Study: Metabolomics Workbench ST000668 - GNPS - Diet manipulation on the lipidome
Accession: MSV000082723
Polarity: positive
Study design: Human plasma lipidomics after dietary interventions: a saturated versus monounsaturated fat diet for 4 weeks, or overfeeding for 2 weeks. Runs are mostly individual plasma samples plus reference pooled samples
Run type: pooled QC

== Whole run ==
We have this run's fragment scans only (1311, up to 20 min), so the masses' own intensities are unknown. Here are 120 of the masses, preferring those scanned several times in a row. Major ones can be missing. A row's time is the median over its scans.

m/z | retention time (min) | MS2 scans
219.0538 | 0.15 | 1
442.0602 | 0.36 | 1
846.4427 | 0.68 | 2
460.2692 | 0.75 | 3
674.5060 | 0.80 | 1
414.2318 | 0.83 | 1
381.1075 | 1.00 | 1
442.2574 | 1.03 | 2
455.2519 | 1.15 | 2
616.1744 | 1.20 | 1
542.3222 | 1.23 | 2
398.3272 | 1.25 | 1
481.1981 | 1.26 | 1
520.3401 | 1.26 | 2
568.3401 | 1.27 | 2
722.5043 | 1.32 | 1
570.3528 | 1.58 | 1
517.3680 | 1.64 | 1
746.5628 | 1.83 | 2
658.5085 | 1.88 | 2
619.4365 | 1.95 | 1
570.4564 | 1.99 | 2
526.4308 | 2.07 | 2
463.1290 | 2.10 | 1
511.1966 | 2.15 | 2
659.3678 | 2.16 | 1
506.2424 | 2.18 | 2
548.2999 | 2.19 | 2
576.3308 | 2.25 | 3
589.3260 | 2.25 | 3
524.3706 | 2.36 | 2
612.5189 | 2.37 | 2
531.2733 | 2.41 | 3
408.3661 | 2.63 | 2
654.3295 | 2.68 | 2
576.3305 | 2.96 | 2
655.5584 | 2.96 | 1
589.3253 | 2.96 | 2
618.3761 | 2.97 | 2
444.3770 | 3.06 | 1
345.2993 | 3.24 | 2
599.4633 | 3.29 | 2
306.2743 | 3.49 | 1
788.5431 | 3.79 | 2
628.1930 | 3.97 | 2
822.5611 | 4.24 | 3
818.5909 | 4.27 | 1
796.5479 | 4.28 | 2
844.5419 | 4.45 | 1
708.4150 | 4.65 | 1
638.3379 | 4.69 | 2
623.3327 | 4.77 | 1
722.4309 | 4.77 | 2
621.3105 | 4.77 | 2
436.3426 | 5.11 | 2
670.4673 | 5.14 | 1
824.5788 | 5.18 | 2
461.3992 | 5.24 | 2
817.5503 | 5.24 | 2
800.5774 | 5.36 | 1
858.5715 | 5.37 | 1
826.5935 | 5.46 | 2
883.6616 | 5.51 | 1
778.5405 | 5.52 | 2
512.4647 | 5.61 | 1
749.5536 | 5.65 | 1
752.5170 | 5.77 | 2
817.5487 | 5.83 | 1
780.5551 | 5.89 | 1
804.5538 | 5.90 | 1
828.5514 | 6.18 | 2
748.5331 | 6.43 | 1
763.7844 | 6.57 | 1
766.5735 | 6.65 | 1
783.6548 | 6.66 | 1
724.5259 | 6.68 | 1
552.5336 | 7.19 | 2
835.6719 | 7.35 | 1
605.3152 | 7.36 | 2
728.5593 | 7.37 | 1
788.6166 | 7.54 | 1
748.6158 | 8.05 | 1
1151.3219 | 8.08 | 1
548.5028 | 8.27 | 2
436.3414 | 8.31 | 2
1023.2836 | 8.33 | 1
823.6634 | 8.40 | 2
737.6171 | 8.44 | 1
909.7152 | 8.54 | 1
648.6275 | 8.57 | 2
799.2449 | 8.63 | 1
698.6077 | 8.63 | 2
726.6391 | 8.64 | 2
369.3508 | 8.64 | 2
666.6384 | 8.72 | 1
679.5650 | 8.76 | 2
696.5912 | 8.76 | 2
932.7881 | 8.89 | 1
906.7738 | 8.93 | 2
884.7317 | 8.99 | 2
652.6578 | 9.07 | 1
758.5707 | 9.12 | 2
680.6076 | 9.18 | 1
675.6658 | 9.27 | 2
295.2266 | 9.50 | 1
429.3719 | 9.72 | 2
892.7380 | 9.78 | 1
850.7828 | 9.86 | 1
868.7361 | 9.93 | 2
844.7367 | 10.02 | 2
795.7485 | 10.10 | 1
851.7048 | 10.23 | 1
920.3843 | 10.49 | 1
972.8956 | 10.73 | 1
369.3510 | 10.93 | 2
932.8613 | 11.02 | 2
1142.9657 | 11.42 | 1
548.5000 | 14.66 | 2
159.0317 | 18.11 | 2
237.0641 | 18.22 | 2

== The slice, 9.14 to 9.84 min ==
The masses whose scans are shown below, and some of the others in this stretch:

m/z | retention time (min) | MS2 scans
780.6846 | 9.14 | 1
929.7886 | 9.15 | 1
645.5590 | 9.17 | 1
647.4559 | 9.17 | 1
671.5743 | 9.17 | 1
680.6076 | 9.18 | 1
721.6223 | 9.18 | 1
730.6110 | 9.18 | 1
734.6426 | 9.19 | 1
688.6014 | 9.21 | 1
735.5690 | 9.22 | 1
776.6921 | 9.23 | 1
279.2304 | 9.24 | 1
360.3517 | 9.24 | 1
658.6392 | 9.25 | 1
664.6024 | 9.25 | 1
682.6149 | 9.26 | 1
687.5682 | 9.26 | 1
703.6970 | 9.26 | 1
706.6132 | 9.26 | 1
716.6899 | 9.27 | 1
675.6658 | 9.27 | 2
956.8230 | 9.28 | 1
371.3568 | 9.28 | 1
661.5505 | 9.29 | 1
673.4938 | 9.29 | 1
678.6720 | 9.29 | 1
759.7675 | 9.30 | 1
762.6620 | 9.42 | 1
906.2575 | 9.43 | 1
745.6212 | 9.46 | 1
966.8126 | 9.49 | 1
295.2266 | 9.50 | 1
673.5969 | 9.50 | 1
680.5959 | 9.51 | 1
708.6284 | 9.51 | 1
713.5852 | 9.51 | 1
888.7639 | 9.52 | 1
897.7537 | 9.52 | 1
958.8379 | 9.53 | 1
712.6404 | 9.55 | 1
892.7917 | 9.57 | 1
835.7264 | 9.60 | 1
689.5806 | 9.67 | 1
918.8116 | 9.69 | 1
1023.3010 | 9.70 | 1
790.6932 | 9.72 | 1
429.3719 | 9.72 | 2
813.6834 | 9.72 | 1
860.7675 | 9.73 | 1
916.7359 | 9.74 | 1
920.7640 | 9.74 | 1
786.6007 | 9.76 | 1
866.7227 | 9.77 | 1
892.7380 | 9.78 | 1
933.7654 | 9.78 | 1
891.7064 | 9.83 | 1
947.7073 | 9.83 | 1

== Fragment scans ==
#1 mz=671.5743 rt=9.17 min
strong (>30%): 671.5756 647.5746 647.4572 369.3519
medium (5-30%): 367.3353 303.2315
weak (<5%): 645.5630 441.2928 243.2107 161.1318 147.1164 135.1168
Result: Tentatively the lipid CE 20:5 (C47H74O2, [M+H]+).

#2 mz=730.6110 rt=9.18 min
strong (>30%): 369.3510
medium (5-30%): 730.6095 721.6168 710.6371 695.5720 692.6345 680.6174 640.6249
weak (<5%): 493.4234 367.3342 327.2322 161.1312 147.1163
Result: Tentatively the lipid CE 22:6;O (C49H76O3, [M+NH4]+). Confidence 0.65.
Peak assignments:
m/z 730.6095 precursor
m/z 695.5720 C49H75O2+
m/z 369.3510 C27H45+

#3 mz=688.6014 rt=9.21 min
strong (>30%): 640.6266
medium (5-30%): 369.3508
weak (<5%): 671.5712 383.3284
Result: Elutes with scan 1, and together they fit one molecule, C47H74O2, as [M+H]+ there and [M+NH4]+ here. That would make the ion C47H78NO2+.

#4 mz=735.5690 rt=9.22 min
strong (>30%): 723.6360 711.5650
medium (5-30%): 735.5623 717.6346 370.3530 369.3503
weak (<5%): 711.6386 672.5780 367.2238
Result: Appears at about the same time as scan 2, and together they fit one molecule, C49H76O3, as [M+NH4]+ there and [M+Na]+ here. That would make the ion C49H76NaO3+.

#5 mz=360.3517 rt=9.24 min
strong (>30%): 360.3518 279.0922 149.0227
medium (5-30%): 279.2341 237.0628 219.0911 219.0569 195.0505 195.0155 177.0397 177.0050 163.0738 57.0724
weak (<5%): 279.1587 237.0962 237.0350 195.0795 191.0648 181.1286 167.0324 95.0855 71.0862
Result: By mass alone: 95.0855 C7H11+, 71.0862 C5H11+. No confident formula. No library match.

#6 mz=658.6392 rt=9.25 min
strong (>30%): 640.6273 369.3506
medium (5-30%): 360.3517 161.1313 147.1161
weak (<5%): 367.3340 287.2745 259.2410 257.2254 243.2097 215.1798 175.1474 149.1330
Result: Precursor loses H2O to 640.6273. By mass alone: 147.1161 C11H15+. No confident formula. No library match.

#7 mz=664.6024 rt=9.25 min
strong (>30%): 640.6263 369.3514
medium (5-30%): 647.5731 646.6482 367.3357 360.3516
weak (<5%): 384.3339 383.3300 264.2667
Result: cholesteryl ester; CE 18:3; C45H74O2; [M+NH4]+.
Peak assignments:
m/z 647.5731 C45H75O2+
m/z 369.3514 C27H45+
m/z 367.3357 C27H43+

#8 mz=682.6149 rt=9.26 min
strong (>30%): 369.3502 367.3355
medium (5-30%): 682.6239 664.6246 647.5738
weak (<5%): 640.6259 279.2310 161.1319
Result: Lipid CE 18:2;O (C45H76O3, [M+NH4]+); chains and positions are not fixed. Confidence 0.96.
Peak assignments:
m/z 647.5738 C45H75O2+
m/z 369.3502 C27H45+
m/z 367.3355 C27H43+

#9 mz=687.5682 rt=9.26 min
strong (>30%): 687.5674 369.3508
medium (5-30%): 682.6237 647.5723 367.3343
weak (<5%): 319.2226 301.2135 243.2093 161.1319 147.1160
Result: Appears at about the same time as scan 8, and the two masses fit one molecule, C45H76O3, as [M+NH4]+ there and [M+Na]+ here. From this scan alone: Candidate ion formulas, none certain: C47H75O3+, score 0.20. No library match.

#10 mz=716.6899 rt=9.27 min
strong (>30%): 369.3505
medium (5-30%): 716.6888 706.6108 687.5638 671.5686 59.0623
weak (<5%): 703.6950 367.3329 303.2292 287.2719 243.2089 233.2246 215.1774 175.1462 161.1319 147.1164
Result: Candidate ion formulas, none certain: C47H90NO3+, score 0.36. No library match.

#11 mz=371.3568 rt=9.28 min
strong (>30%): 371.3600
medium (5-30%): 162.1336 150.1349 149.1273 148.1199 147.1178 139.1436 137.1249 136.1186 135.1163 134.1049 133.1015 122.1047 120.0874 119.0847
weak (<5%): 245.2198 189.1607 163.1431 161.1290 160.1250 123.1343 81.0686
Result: By mass alone: 163.1431 C7H19N2O2+, 149.1273 C6H17N2O2+, 135.1163 C10H15+, 133.1015 C10H13+, 119.0847 C9H11+. No confident formula. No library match.

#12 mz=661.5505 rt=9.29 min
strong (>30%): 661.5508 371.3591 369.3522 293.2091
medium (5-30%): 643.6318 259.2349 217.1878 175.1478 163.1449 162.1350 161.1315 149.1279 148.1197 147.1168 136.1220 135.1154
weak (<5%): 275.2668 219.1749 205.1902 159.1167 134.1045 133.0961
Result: Tentative composition C40H73N2O5+. Confidence 0.53.
Peak assignments:
m/z 661.5508 precursor
m/z 369.3522 C27H45+
m/z 293.2091 C18H29O3+
m/z 219.1749 C15H23O+
m/z 205.1902 C10H25N2O2+
m/z 175.1478 C13H19+
m/z 163.1449 C7H19N2O2+
m/z 161.1315 C12H17+
m/z 159.1167 C12H15+
m/z 149.1279 C6H17N2O2+
m/z 147.1168 C11H15+
m/z 135.1154 C10H15+
m/z 133.0961 C5H13N2O2+

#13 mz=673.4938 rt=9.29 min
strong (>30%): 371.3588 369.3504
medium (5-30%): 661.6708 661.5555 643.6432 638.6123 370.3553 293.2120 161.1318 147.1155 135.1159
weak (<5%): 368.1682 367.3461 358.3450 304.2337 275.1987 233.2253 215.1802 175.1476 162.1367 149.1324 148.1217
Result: By mass alone: 161.1318 C12H17+, 135.1159 C10H15+. No confident formula. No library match.

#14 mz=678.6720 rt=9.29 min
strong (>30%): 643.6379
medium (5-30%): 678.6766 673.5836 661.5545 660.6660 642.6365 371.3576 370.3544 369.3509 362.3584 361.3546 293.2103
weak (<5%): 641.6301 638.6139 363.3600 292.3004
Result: Tentatively the lipid Cer 44:1;O2 (C44H87NO3, [M+H]+). Confidence 0.63.
Peak assignments:
m/z 678.6766 precursor
m/z 660.6660 C44H86NO2+
m/z 643.6379 C44H83O2+
m/z 369.3509 C27H45+

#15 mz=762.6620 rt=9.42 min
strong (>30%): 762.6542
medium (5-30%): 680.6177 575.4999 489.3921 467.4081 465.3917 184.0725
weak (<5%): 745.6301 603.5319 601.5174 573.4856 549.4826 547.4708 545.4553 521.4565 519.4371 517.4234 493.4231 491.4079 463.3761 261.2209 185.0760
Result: The ion is best explained as C47H88NO6+.
Peak assignments:
m/z 762.6542 precursor
m/z 745.6301 C47H85O6+
m/z 680.6177 C42H82NO5+
m/z 603.5319 C39H71O4+
m/z 601.5174 C39H69O4+
m/z 575.4999 C37H67O4+
m/z 573.4856 C37H65O4+
m/z 549.4826 C35H65O4+
m/z 547.4708 C35H63O4+
m/z 545.4553 C35H61O4+
m/z 521.4565 C33H61O4+
m/z 519.4371 C33H59O4+
m/z 517.4234 C33H57O4+
m/z 493.4231 C31H57O4+
m/z 491.4079 C31H55O4+
m/z 489.3921 C31H53O4+
m/z 467.4081 C29H55O4+
m/z 465.3917 C29H53O4+
m/z 463.3761 C29H51O4+
m/z 261.2209 C18H29O+

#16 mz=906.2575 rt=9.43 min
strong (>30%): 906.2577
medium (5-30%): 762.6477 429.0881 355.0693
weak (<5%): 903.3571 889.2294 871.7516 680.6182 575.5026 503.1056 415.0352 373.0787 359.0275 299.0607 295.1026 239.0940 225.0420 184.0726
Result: Likely siloxane background ion. This scan alone may not settle the call. Confidence 0.93.

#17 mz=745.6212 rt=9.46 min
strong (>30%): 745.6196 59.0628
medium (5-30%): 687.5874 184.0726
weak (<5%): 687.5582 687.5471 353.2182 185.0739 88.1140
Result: Tentative composition C42H86N2O6P+.

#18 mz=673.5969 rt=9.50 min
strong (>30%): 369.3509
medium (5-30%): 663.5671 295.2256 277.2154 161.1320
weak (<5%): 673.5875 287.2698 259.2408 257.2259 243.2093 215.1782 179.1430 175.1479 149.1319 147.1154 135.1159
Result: Probably CE 20:4, C47H76O2, as [M+H]+. Confidence 0.88.
Peak assignments:
m/z 673.5875 precursor
m/z 369.3509 C27H45+
m/z 277.2154 C18H29O2+
m/z 161.1320 C12H17+
m/z 147.1154 C11H15+

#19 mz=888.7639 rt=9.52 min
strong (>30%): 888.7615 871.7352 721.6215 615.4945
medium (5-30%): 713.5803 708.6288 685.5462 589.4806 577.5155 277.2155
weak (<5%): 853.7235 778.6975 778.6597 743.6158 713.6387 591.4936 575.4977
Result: Ion formula C55H102NO7+; adduct and structure open. Confidence 0.96.
Peak assignments:
m/z 888.7615 precursor
m/z 871.7352 C55H99O7+
m/z 743.6158 C47H83O6+
m/z 721.6215 C44H83NO6+•
m/z 615.4945 C39H67O5+
m/z 589.4806 C37H65O5+
m/z 577.5155 C37H69O4+
m/z 277.2155 C18H29O2+

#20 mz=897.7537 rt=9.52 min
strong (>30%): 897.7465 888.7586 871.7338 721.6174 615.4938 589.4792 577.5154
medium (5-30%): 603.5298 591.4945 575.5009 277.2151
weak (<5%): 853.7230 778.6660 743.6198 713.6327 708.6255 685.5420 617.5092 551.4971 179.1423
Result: Tentatively CCCCCC=CCC=CCCCCCCCC(=O)OCC(CO)OC(=O)CCCCCC(CCCCCCCCCCC)OC(=O)CCCCCCCCCCCCCCC or a related isomer (C55H102O7, [M+Na]+). This ion alone may not settle the call. Confidence 0.51.
Peak assignments:
m/z 897.7465 precursor
m/z 277.2151 C18H29O2+

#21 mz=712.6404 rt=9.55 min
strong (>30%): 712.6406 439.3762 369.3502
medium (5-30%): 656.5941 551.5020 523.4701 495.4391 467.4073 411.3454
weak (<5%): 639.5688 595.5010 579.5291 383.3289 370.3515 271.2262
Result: Ion formula C43H86NO6+; adduct and structure open. Confidence 1.00.
Peak assignments:
m/z 712.6406 precursor
m/z 551.5020 C35H67O4+
m/z 523.4701 C33H63O4+
m/z 495.4391 C31H59O4+
m/z 467.4073 C29H55O4+
m/z 439.3762 C27H51O4+
m/z 411.3454 C25H47O4+
m/z 369.3502 C27H45+

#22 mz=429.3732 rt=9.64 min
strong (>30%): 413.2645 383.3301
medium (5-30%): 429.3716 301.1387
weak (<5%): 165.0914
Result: Tentative composition C29H49O2+. This scan alone may not settle the call. Much of the strong signal is not assigned to this ion.

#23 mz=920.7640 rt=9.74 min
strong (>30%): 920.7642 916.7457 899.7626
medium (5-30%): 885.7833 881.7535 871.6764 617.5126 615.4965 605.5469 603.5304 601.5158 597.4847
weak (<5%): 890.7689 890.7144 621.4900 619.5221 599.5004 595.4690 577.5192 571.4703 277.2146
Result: Ion formula C59H102NO6+; adduct and structure open. This scan alone may not settle the call.

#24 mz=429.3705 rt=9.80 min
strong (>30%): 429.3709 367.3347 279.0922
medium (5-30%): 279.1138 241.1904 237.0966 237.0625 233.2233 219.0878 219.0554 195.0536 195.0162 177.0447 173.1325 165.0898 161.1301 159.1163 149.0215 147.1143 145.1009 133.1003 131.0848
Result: Ion formula C29H49O2+; adduct and structure open. Confidence 0.93.
Peak assignments:
m/z 429.3709 precursor
m/z 367.3347 C27H43+
m/z 173.1325 C13H17+
m/z 165.0898 C10H13O2+
m/z 159.1163 C12H15+
m/z 145.1009 C11H13+
m/z 133.1003 C10H13+
m/z 131.0848 C10H11+

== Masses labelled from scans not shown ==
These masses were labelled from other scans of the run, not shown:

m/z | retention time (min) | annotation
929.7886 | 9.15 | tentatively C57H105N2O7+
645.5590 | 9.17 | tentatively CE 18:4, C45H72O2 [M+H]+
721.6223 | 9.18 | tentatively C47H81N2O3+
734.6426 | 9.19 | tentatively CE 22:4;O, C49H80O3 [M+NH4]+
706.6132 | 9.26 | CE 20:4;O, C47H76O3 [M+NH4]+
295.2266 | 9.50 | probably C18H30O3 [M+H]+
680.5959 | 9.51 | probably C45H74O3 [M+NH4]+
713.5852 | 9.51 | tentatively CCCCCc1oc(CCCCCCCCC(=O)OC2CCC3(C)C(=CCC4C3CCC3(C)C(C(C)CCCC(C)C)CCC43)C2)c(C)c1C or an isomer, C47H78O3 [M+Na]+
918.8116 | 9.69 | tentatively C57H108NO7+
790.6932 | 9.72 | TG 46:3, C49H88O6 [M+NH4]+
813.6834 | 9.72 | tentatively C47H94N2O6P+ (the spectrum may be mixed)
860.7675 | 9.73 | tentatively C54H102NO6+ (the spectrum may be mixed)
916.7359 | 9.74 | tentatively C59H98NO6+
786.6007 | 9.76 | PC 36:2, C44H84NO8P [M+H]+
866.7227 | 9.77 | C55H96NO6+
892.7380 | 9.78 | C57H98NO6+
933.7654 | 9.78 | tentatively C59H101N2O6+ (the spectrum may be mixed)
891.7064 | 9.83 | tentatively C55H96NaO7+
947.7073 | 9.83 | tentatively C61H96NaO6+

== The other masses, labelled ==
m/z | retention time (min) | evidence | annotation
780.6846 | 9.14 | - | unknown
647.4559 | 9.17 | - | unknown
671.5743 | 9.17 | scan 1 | tentatively CE 20:5, C47H74O2 [M+H]+
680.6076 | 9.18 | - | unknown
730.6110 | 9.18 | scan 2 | tentatively CE 22:6;O, C49H76O3 [M+NH4]+
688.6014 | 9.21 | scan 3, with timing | probably [M+NH4]+ of the molecule that gives 671.5743 (tentatively CE 20:5)
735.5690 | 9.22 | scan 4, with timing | probably [M+Na]+ of the molecule that gives 730.6110 (tentatively CE 22:6;O)
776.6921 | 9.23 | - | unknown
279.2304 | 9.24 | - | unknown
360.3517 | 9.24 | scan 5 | unknown
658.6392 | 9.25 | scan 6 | unknown
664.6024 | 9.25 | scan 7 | CE 18:3, C45H74O2 [M+NH4]+
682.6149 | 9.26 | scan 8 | CE 18:2;O, C45H76O3 [M+NH4]+
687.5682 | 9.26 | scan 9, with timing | probably [M+Na]+ of the molecule that gives 682.6149 (CE 18:2;O)
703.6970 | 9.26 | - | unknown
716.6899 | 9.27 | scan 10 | unknown
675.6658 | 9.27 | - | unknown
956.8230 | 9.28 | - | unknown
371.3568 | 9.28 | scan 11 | unknown
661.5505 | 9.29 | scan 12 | tentatively C40H73N2O5+
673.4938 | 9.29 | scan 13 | unknown
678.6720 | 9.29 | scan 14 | tentatively Cer 44:1;O2, C44H87NO3 [M+H]+
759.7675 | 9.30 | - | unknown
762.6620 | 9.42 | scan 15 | C47H88NO6+
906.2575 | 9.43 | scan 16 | probably a siloxane background ion
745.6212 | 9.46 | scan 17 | tentatively C42H86N2O6P+
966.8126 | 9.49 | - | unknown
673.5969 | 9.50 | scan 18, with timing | likely CE 20:4, C47H76O2 [M+H]+, though it may just be [M+H-H2O]+ of the molecule that gives 713.5852 (C47H78O3)
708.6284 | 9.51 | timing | probably [M+NH4]+ of the molecule that gives 713.5852 (C47H78O3)
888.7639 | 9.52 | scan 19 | C55H102NO7+
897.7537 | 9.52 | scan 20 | tentatively CCCCCC=CCC=CCCCCCCCC(=O)OCC(CO)OC(=O)CCCCCC(CCCCCCCCCCC)OC(=O)CCCCCCCCCCCCCCC or an isomer, C55H102O7 [M+Na]+
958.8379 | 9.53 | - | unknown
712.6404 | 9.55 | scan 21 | C43H86NO6+
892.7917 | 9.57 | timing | probably [M+NH4]+ of the molecule that gives 897.7537 (C55H102O7)
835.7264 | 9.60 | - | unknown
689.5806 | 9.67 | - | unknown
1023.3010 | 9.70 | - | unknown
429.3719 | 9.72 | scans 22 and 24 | tentatively C29H49O2+ (the spectrum may be mixed)
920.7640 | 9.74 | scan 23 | probably C59H102NO6+

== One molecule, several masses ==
- At 9.17 min, 2 masses probably come from one molecule, tentatively CE 20:5 (C47H74O2): 671.5743 [M+H]+ and 688.6014 [M+NH4]+.
- At 9.18 min, 2 masses probably come from one molecule, tentatively CE 22:6;O (C49H76O3): 730.6110 [M+NH4]+ and 735.5690 [M+Na]+.
- At 9.26 min, 2 masses probably come from one molecule, CE 18:2;O (C45H76O3): 682.6149 [M+NH4]+ and 687.5682 [M+Na]+.
- At 9.51 min, 2 masses probably come from one molecule, tentatively CCCCCc1oc(CCCCCCCCC(=O)OC2CCC3(C)C(=CCC4C3CCC3(C)C(C(C)CCCC(C)C)CCC43)C2)c(C)c1C or an isomer (C47H78O3): 713.5852 [M+Na]+ and 708.6284 [M+NH4]+.
- At 9.52 min, 2 masses probably come from one molecule, tentatively CCCCCC=CCC=CCCCCCCCC(=O)OCC(CO)OC(=O)CCCCCC(CCCCCCCCCCC)OC(=O)CCCCCCCCCCCCCCC or an isomer (C55H102O7): 897.7537 [M+Na]+ and 892.7917 [M+NH4]+.